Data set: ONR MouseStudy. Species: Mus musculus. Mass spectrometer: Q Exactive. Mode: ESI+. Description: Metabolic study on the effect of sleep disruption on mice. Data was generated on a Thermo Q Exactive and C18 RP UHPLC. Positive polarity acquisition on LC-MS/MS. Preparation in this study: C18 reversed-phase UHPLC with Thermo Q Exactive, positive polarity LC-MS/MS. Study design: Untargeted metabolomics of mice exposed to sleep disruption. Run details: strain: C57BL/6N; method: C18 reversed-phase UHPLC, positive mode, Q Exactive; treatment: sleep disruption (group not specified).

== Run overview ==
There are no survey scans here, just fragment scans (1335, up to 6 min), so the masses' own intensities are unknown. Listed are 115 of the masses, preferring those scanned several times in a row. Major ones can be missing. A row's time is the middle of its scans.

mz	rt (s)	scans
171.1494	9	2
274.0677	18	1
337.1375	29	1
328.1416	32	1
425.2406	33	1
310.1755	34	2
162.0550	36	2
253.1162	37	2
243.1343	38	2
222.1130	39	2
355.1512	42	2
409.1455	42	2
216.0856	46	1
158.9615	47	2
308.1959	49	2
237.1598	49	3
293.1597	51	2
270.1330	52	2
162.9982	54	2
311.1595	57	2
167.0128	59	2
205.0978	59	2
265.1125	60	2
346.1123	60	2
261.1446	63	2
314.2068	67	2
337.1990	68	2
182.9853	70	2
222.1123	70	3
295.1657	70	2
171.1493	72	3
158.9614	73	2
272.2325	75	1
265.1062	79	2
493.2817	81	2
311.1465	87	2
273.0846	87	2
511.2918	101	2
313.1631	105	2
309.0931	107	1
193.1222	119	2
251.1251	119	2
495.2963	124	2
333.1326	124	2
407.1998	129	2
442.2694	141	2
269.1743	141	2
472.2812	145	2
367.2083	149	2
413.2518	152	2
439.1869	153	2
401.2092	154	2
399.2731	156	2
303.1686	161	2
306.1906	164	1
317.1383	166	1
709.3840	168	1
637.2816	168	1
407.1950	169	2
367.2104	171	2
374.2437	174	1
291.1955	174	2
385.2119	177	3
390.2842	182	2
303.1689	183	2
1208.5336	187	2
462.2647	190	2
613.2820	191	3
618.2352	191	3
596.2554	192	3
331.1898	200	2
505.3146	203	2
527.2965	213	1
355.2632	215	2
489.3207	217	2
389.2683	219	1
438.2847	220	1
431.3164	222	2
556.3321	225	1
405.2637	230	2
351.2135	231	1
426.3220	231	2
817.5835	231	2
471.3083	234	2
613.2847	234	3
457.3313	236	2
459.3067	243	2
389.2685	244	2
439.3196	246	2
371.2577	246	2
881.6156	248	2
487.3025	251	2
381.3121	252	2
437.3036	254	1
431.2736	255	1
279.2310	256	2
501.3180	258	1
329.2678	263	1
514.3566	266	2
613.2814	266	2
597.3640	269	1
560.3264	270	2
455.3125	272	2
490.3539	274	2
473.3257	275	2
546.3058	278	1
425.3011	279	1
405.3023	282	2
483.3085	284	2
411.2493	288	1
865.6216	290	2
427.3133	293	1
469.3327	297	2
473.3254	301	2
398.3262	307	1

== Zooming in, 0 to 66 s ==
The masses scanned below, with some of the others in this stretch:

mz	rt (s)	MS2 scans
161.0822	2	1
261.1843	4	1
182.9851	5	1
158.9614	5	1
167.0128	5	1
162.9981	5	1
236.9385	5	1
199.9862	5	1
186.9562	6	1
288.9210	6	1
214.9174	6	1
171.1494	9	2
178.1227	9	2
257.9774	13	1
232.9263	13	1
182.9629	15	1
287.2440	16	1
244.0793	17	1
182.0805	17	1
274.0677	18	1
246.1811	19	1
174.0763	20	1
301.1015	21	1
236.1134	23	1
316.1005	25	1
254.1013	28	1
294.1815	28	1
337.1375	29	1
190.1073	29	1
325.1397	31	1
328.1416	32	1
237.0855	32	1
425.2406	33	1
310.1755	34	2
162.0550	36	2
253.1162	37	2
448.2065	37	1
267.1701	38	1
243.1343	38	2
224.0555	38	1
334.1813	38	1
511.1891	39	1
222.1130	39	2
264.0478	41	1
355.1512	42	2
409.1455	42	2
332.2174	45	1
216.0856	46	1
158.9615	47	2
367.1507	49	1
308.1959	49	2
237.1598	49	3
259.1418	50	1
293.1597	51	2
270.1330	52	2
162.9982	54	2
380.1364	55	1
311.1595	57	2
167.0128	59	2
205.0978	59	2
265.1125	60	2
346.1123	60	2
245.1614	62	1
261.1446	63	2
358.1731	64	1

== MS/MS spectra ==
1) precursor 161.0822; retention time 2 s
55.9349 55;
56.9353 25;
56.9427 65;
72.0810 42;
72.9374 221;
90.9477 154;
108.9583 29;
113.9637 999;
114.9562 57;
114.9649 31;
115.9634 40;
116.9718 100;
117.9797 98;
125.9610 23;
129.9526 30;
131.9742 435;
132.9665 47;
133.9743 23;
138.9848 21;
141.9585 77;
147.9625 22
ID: Likely inorganic or metal-containing ion.

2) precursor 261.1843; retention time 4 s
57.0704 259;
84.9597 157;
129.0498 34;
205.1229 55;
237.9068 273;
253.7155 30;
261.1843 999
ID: Ion formula probably C17H25O2+. A better scan would help confirm this.

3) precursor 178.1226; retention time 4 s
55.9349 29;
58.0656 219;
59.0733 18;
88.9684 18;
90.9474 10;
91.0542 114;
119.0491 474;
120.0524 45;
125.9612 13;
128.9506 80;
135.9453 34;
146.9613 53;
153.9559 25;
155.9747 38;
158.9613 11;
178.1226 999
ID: [M]+ of C11H16NO; a weak lead is trimethyl(phenacyl)azanium, C[N+](C)(C)CC(=O)c1ccccc1 or something close to it.
Assigned peaks:
m/z 58.0656 C3H8N+ (C8H8O lost)
m/z 91.0542 C7H7+ (C4H9NO lost)
m/z 119.0491 C8H7O+ (C3H9N lost)
m/z 178.1226 C11H16NO+ precursor
Candidates for C11H16NO [M]+, with the chance of each:
trimethyl(phenacyl)azanium, C[N+](C)(C)CC(=O)c1ccccc1, p=0.44
not listed, p=0.56

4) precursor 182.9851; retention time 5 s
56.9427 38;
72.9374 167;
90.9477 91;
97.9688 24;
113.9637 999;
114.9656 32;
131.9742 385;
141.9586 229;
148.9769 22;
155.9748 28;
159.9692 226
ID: Likely inorganic or metal-containing ion.

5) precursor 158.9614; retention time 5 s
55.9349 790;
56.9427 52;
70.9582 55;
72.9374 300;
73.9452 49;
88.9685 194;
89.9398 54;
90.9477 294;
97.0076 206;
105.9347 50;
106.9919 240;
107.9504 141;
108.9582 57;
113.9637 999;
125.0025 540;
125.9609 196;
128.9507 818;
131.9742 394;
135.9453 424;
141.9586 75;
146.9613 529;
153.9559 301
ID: Likely salt cluster ion.

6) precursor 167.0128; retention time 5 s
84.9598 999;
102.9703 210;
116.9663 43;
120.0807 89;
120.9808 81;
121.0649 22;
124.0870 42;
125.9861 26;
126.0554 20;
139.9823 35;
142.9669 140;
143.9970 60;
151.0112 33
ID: Likely calcium adduct ion: CaC5H7N2O2+.

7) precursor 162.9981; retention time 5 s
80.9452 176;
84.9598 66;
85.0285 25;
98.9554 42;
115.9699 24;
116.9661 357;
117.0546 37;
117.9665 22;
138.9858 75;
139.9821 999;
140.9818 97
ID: Likely inorganic or metal-containing ion.

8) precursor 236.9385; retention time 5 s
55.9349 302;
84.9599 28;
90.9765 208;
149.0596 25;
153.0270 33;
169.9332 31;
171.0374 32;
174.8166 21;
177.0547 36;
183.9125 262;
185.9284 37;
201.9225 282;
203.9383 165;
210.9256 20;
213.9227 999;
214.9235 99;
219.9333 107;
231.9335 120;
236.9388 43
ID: Likely inorganic or metal-containing ion.

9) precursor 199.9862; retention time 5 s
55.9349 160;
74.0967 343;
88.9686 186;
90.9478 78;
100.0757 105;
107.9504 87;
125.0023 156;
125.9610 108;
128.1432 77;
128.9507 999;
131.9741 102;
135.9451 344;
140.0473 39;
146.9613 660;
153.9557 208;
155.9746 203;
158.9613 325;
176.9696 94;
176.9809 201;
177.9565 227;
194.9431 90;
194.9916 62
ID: Likely iron adduct ion: FeC5H8N2O3+. A better scan would help confirm this.

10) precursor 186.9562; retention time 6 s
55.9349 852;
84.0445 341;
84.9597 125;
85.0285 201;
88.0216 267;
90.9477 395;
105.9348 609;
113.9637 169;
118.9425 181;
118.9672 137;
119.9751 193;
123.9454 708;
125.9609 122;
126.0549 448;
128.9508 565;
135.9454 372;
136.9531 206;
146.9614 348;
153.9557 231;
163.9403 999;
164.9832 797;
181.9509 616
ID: Likely inorganic or metal-containing ion.

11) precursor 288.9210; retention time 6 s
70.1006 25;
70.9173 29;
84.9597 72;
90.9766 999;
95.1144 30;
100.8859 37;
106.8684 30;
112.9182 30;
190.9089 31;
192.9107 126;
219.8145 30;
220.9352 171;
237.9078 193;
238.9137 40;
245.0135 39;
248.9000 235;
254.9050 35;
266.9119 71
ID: Likely inorganic or metal-containing ion.

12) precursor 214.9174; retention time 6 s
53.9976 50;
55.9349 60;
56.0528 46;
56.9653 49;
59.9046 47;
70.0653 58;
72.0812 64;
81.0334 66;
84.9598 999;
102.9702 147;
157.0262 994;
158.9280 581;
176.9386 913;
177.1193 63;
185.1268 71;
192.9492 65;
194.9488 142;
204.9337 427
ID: Likely inorganic or metal-containing ion.

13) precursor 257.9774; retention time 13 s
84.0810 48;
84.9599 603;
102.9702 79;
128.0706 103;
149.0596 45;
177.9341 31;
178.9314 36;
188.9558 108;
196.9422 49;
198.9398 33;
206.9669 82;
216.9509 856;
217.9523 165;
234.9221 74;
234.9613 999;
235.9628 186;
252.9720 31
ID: Likely inorganic or metal-containing ion.

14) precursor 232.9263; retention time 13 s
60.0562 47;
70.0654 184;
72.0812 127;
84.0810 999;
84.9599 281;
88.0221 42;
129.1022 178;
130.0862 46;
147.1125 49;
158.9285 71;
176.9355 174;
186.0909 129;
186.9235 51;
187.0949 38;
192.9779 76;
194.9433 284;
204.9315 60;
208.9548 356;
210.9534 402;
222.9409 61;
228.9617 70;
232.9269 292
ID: Likely inorganic or metal-containing ion. A better scan would help confirm this.

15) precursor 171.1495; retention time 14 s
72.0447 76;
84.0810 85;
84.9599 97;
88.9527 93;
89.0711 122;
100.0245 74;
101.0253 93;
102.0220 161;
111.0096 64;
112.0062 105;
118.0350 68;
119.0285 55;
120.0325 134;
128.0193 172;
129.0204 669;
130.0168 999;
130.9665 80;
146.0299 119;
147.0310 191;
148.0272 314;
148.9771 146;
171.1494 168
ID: Ion formula probably C9H19N2O+. A better scan would help confirm this. Some main peaks are unassigned, so the spectrum may be mixed.

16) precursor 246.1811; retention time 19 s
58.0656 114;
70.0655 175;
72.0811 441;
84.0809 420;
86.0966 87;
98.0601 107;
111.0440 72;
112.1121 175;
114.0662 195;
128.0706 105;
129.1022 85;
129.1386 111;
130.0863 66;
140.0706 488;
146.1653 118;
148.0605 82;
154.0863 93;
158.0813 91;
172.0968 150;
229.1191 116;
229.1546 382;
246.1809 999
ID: Likely formula C11H23N3O3 ([M+H]+, ion C11H24N3O3+). Class: Carboxylic acids and derivatives.
Assigned peaks:
m/z 58.0656 C3H8N+ (C8H16N2O3 lost)
m/z 70.0655 C4H8N+ (C7H16N2O3 lost)
m/z 72.0811 C4H10N+ (C7H14N2O3 lost)
m/z 84.0809 C5H10N+ (C6H14N2O3 lost)
m/z 86.0966 C5H12N+ (C6H12N2O3 lost)
m/z 98.0601 C5H8NO+ (C6H16N2O2 lost)
m/z 111.0440 C6H7O2+
m/z 112.1121 C7H14N+ (C4H10N2O3 lost)
m/z 114.0662 C4H8N3O+ (C7H16O2 lost)
m/z 128.0706 C6H10NO2+ (C5H14N2O lost)
m/z 129.1022 C6H13N2O+ (C5H11NO2 lost)
m/z 129.1386 C7H17N2+ (C4H7NO3 lost)
m/z 130.0863 C6H12NO2+ (C5H12N2O lost)
m/z 146.1653 C7H20N3+ (C4H4O3 lost)
m/z 154.0863 C8H12NO2+
m/z 158.0813 C7H12NO3+ (C4H12N2 lost)
m/z 172.0968 C8H14NO3+ (C3H10N2 lost)
m/z 229.1546 C11H21N2O3+ (NH3 lost)
m/z 246.1809 C11H24N3O3+ precursor
Candidates for C11H23N3O3 [M+H]+, with the chance of each:
N8-succinylspermidine, NCCCNCCCCNC(=O)CCC(=O)O, p=0.45
not listed, p=0.55

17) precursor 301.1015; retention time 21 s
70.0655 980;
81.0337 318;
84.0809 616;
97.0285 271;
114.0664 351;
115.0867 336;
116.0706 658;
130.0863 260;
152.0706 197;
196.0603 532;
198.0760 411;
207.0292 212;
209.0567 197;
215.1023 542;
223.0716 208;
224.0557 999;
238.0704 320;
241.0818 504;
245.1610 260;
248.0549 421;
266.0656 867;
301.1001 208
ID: Ion formula probably C12H17N2O7+.
Assigned peaks:
m/z 70.0655 C4H8N+
m/z 81.0337 C5H5O+
m/z 84.0809 C5H10N+
m/z 97.0285 C5H5O2+
m/z 115.0867 C5H11N2O+ (C7H6O6 lost)
m/z 116.0706 C5H10NO2+ (C7H7NO5 lost)
m/z 130.0863 C6H12NO2+ (C6H5NO5 lost)
m/z 152.0706 C8H10NO2+ (C4H7NO5 lost)
m/z 196.0603 C9H10NO4+ (C3H7NO3 lost)
m/z 198.0760 C9H12NO4+ (C3H5NO3 lost)
m/z 207.0292 C10H7O5+
m/z 209.0567 C9H9N2O4+ (C3H8O3 lost)
m/z 215.1023 C9H15N2O4+ (C3H2O3 lost)
m/z 223.0716 C10H11N2O4+ (C2H6O3 lost)
m/z 224.0557 C10H10NO5+ (C2H7NO2 lost)
m/z 238.0704 C11H12NO5+ (CH5NO2 lost)
m/z 241.0818 C10H13N2O5+ (C2H4O2 lost)
m/z 248.0549 C12H10NO5+ (2 H2O + NH3 lost)
m/z 266.0656 C12H12NO6+ (H2O + NH3 lost)
m/z 301.1001 C12H17N2O7+ precursor

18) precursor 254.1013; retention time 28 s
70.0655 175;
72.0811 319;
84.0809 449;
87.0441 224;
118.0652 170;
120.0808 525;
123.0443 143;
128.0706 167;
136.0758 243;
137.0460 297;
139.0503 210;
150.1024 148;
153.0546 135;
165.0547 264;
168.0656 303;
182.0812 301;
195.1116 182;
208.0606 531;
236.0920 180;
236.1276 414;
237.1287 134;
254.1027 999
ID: Likely formula C12H15NO5 ([M+H]+, ion C12H16NO5+).
Assigned peaks:
m/z 70.0655 C4H8N+ (C8H8O5 lost)
m/z 72.0811 C4H10N+ (C8H6O5 lost)
m/z 84.0809 C5H10N+ (C7H6O5 lost)
m/z 87.0441 C4H7O2+ (C8H9NO3 lost)
m/z 118.0652 C8H8N+ (C4H8O5 lost)
m/z 120.0808 C8H10N+ (C4H6O5 lost)
m/z 123.0443 C7H7O2+ (C5H9NO3 lost)
m/z 128.0706 C6H10NO2+ (C6H6O3 lost)
m/z 136.0758 C8H10NO+ (C4H6O4 lost)
m/z 153.0546 C8H9O3+ (C4H7NO2 lost)
m/z 165.0547 C9H9O3+ (C3H7NO2 lost)
m/z 168.0656 C8H10NO3+ (C4H6O2 lost)
m/z 182.0812 C9H12NO3+ (C3H4O2 lost)
m/z 208.0606 C10H10NO4+ (C2H6O lost)
m/z 236.0920 C12H14NO4+ (H2O lost)
m/z 254.1027 C12H16NO5+ precursor

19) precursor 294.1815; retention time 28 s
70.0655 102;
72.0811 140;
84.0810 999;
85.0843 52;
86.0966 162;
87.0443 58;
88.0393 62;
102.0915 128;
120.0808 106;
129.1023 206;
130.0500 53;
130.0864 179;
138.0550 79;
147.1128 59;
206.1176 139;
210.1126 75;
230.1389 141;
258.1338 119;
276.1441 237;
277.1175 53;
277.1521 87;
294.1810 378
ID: Likely formula C15H23N3O3 ([M+H]+, ion C15H24N3O3+). Class: Carboxylic acids and derivatives.
Assigned peaks:
m/z 70.0655 C4H8N+
m/z 72.0811 C4H10N+
m/z 84.0810 C5H10N+
m/z 86.0966 C5H12N+
m/z 87.0443 C4H7O2+
m/z 88.0393 C3H6NO2+
m/z 102.0915 C5H12NO+ (C10H12N2O2 lost)
m/z 120.0808 C8H10N+ (C7H14N2O3 lost)
m/z 129.1023 C6H13N2O+ (C9H11NO2 lost)
m/z 130.0500 C5H8NO3+ (C10H16N2 lost)
m/z 130.0864 C6H12NO2+ (C9H12N2O lost)
m/z 138.0550 C7H8NO2+ (C8H16N2O lost)
m/z 147.1128 C6H15N2O2+ (C9H9NO lost)
m/z 206.1176 C12H16NO2+ (C3H8N2O lost)
m/z 210.1126 C11H16NO3+ (C4H8N2 lost)
m/z 294.1810 C15H24N3O3+ precursor
Candidates for C15H23N3O3 [M+H]+, with the chance of each:
Lysylphenylalanine, NCCCCC(N)C(=O)NC(Cc1ccccc1)C(=O)O, p=0.47
phenylalanyllysine, NCCCCC(NC(=O)C(N)Cc1ccccc1)C(=O)O, p=0.11
not listed, p=0.42

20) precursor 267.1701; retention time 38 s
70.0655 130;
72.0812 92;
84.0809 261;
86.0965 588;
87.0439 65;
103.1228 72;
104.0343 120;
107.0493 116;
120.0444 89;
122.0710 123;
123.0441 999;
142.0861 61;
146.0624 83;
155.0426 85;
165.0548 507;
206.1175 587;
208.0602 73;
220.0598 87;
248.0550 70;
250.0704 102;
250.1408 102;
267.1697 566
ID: Likely formula C14H22N2O3 ([M+H]+, ion C14H23N2O3+).
Assigned peaks:
m/z 70.0655 C4H8N+ (C10H15NO3 lost)
m/z 72.0812 C4H10N+ (C10H13NO3 lost)
m/z 84.0809 C5H10N+ (C9H13NO3 lost)
m/z 86.0965 C5H12N+ (C9H11NO3 lost)
m/z 87.0439 C4H7O2+ (C10H16N2O lost)
m/z 103.1228 C5H15N2+ (C9H8O3 lost)
m/z 104.0343 C3H6NO3+ (C11H17N lost)
m/z 107.0493 C7H7O+ (C7H16N2O2 lost)
m/z 120.0444 C7H6NO+ (C7H17NO2 lost)
m/z 123.0441 C7H7O2+ (C7H16N2O lost)
m/z 142.0861 C7H12NO2+ (C7H11NO lost)
m/z 165.0548 C9H9O3+ (C5H14N2 lost)
m/z 206.1175 C12H16NO2+ (C2H7NO lost)
m/z 267.1697 C14H23N2O3+ precursor
Candidates for C14H22N2O3 [M+H]+, with the chance of each:
N-(5-aminopentyl)-3-(3,4-dihydroxyphenyl)propanamide, NCCCCCNC(=O)CCc1ccc(O)c(O)c1, p=0.26
NCCCCCNC(Cc1ccc(O)cc1)C(=O)O (in silico), p=0.05
not listed, p=0.69

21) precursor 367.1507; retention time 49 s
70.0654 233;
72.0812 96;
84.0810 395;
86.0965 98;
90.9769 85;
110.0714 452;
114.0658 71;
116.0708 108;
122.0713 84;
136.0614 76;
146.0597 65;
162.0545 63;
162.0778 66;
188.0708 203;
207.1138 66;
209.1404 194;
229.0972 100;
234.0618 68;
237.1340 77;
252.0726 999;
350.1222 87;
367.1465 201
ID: Likely formula C17H22N2O7 ([M+H]+, ion C17H23N2O7+).
Assigned peaks:
m/z 70.0654 C4H8N+
m/z 72.0812 C4H10N+
m/z 84.0810 C5H10N+
m/z 86.0965 C5H12N+
m/z 116.0708 C5H10NO2+
m/z 146.0597 C9H8NO+
m/z 162.0545 C9H8NO2+
m/z 188.0708 C11H10NO2+ (C6H13NO5 lost)
m/z 207.1138 C11H15N2O2+ (C6H8O5 lost)
m/z 209.1404 C12H19NO2+•
m/z 229.0972 C13H13N2O2+ (C4H10O5 lost)
m/z 234.0618 C8H12NO7+ (C9H11N lost)
m/z 252.0726 C11H12N2O5+•
m/z 350.1222 C17H20NO7+ (NH3 lost)
m/z 367.1465 C17H23N2O7+ precursor

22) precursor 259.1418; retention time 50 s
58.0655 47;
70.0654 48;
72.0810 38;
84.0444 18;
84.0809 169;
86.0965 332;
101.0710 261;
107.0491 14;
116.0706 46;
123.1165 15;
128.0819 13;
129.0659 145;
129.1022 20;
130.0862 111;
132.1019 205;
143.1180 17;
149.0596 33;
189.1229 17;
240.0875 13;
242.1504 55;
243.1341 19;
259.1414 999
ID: Likely formula C13H20N2O2 ([M+Na]+, ion C13H20N2NaO2+). This ion alone may not settle the call.
Assigned peaks:
m/z 58.0655 C3H8N+
m/z 70.0654 C4H8N+ (C9H12NNaO2 lost)
m/z 72.0810 C4H10N+ (C9H10NNaO2 lost)
m/z 84.0444 C4H6NO+ (C9H14NNaO lost)
m/z 84.0809 C5H10N+ (C8H10NNaO2 lost)
m/z 86.0965 C5H12N+ (C8H8NNaO2 lost)
m/z 101.0710 C4H9N2O+ (C9H11NaO lost)
m/z 107.0491 C7H7O+ (C6H13N2NaO lost)
m/z 116.0706 C5H10NO2+ (C8H10NNa lost)
m/z 123.1165 C9H15+ (C4H5N2NaO2 lost)
m/z 129.0659 C5H9N2O2+ (C8H11Na lost)
m/z 129.1022 C6H13N2O+ (C7H7NaO lost)
m/z 130.0862 C6H12NO2+ (C7H8NNa lost)
m/z 132.1019 C6H14NO2+ (C7H6NNa lost)
m/z 143.1180 C7H15N2O+ (C6H5NaO lost)
m/z 149.0596 C9H9O2+ (C4H11N2Na lost)
m/z 259.1414 C13H20N2NaO2+ precursor

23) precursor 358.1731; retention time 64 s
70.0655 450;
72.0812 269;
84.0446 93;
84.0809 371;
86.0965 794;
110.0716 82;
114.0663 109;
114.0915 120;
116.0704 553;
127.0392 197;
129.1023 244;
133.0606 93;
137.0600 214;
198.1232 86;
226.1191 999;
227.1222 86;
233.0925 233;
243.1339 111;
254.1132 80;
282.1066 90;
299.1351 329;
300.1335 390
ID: By mass alone: 129.1023 C6H13N2O+, 127.0392 C6H7O3+, 116.0704 C5H10NO2+, 114.0915 C6H12NO+, 86.0965 C5H12N+, 84.0809 C5H10N+, 84.0446 C4H6NO+, 72.0812 C4H10N+, 70.0655 C4H8N+.

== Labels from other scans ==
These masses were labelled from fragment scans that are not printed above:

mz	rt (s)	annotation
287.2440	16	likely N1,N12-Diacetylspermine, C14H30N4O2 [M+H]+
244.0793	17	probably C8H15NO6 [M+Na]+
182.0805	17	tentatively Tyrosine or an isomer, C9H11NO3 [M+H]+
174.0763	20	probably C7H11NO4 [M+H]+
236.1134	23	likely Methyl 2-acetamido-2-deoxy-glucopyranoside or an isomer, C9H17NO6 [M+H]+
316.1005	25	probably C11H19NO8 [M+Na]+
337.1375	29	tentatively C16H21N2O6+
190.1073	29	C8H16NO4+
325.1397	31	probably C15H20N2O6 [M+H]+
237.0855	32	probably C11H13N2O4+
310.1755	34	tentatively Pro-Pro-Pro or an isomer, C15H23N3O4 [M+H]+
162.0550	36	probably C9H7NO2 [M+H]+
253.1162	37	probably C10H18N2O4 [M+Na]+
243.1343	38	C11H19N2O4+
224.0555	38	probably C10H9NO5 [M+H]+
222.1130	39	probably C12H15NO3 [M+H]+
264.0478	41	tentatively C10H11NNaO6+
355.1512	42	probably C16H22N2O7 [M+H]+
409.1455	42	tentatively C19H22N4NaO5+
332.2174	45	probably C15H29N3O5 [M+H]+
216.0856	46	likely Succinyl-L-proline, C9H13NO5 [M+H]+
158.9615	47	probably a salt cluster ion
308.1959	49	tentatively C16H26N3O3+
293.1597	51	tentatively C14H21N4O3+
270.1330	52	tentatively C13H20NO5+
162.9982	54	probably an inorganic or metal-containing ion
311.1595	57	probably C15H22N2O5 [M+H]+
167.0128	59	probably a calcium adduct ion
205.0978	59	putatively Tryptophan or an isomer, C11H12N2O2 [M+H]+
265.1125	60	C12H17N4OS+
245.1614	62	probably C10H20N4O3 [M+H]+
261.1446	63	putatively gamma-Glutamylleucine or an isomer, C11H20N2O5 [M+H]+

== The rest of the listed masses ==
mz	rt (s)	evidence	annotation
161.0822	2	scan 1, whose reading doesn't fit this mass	not assigned
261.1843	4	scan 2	tentatively C17H25O2+
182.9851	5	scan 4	probably an inorganic or metal-containing ion
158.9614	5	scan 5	probably a salt cluster ion
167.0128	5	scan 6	probably a calcium adduct ion
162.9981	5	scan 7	probably an inorganic or metal-containing ion
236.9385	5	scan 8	probably an inorganic or metal-containing ion
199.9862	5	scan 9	probably an iron adduct ion
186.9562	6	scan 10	probably an inorganic or metal-containing ion
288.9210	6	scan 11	probably an inorganic or metal-containing ion
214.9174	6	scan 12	probably an inorganic or metal-containing ion
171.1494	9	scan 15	tentatively C9H19N2O+ (the spectrum may be mixed)
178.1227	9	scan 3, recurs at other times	tentatively trimethyl(phenacyl)azanium or an isomer, C11H16NO [M]+ (perhaps background, or a peak's tail)
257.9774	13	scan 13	probably an inorganic or metal-containing ion
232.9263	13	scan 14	probably an inorganic or metal-containing ion
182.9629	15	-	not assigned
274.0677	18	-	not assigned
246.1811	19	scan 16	probably C11H23N3O3 [M+H]+
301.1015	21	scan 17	tentatively C12H17N2O7+
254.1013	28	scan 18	probably C12H15NO5 [M+H]+
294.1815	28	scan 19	probably C15H23N3O3 [M+H]+
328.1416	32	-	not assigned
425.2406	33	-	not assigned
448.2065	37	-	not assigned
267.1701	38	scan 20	probably C14H22N2O3 [M+H]+
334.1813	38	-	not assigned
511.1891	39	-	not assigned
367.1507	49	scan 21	probably C17H22N2O7 [M+H]+
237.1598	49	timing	probably [M+H]+ of the molecule that gives 259.1418 (C13H20N2O2)
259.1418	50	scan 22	probably C13H20N2O2 [M+Na]+
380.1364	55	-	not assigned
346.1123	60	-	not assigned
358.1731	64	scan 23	not assigned

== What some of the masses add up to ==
- At 50 s, 2 masses probably come from one molecule, C13H20N2O2: 259.1418 [M+Na]+ and 237.1598 [M+H]+.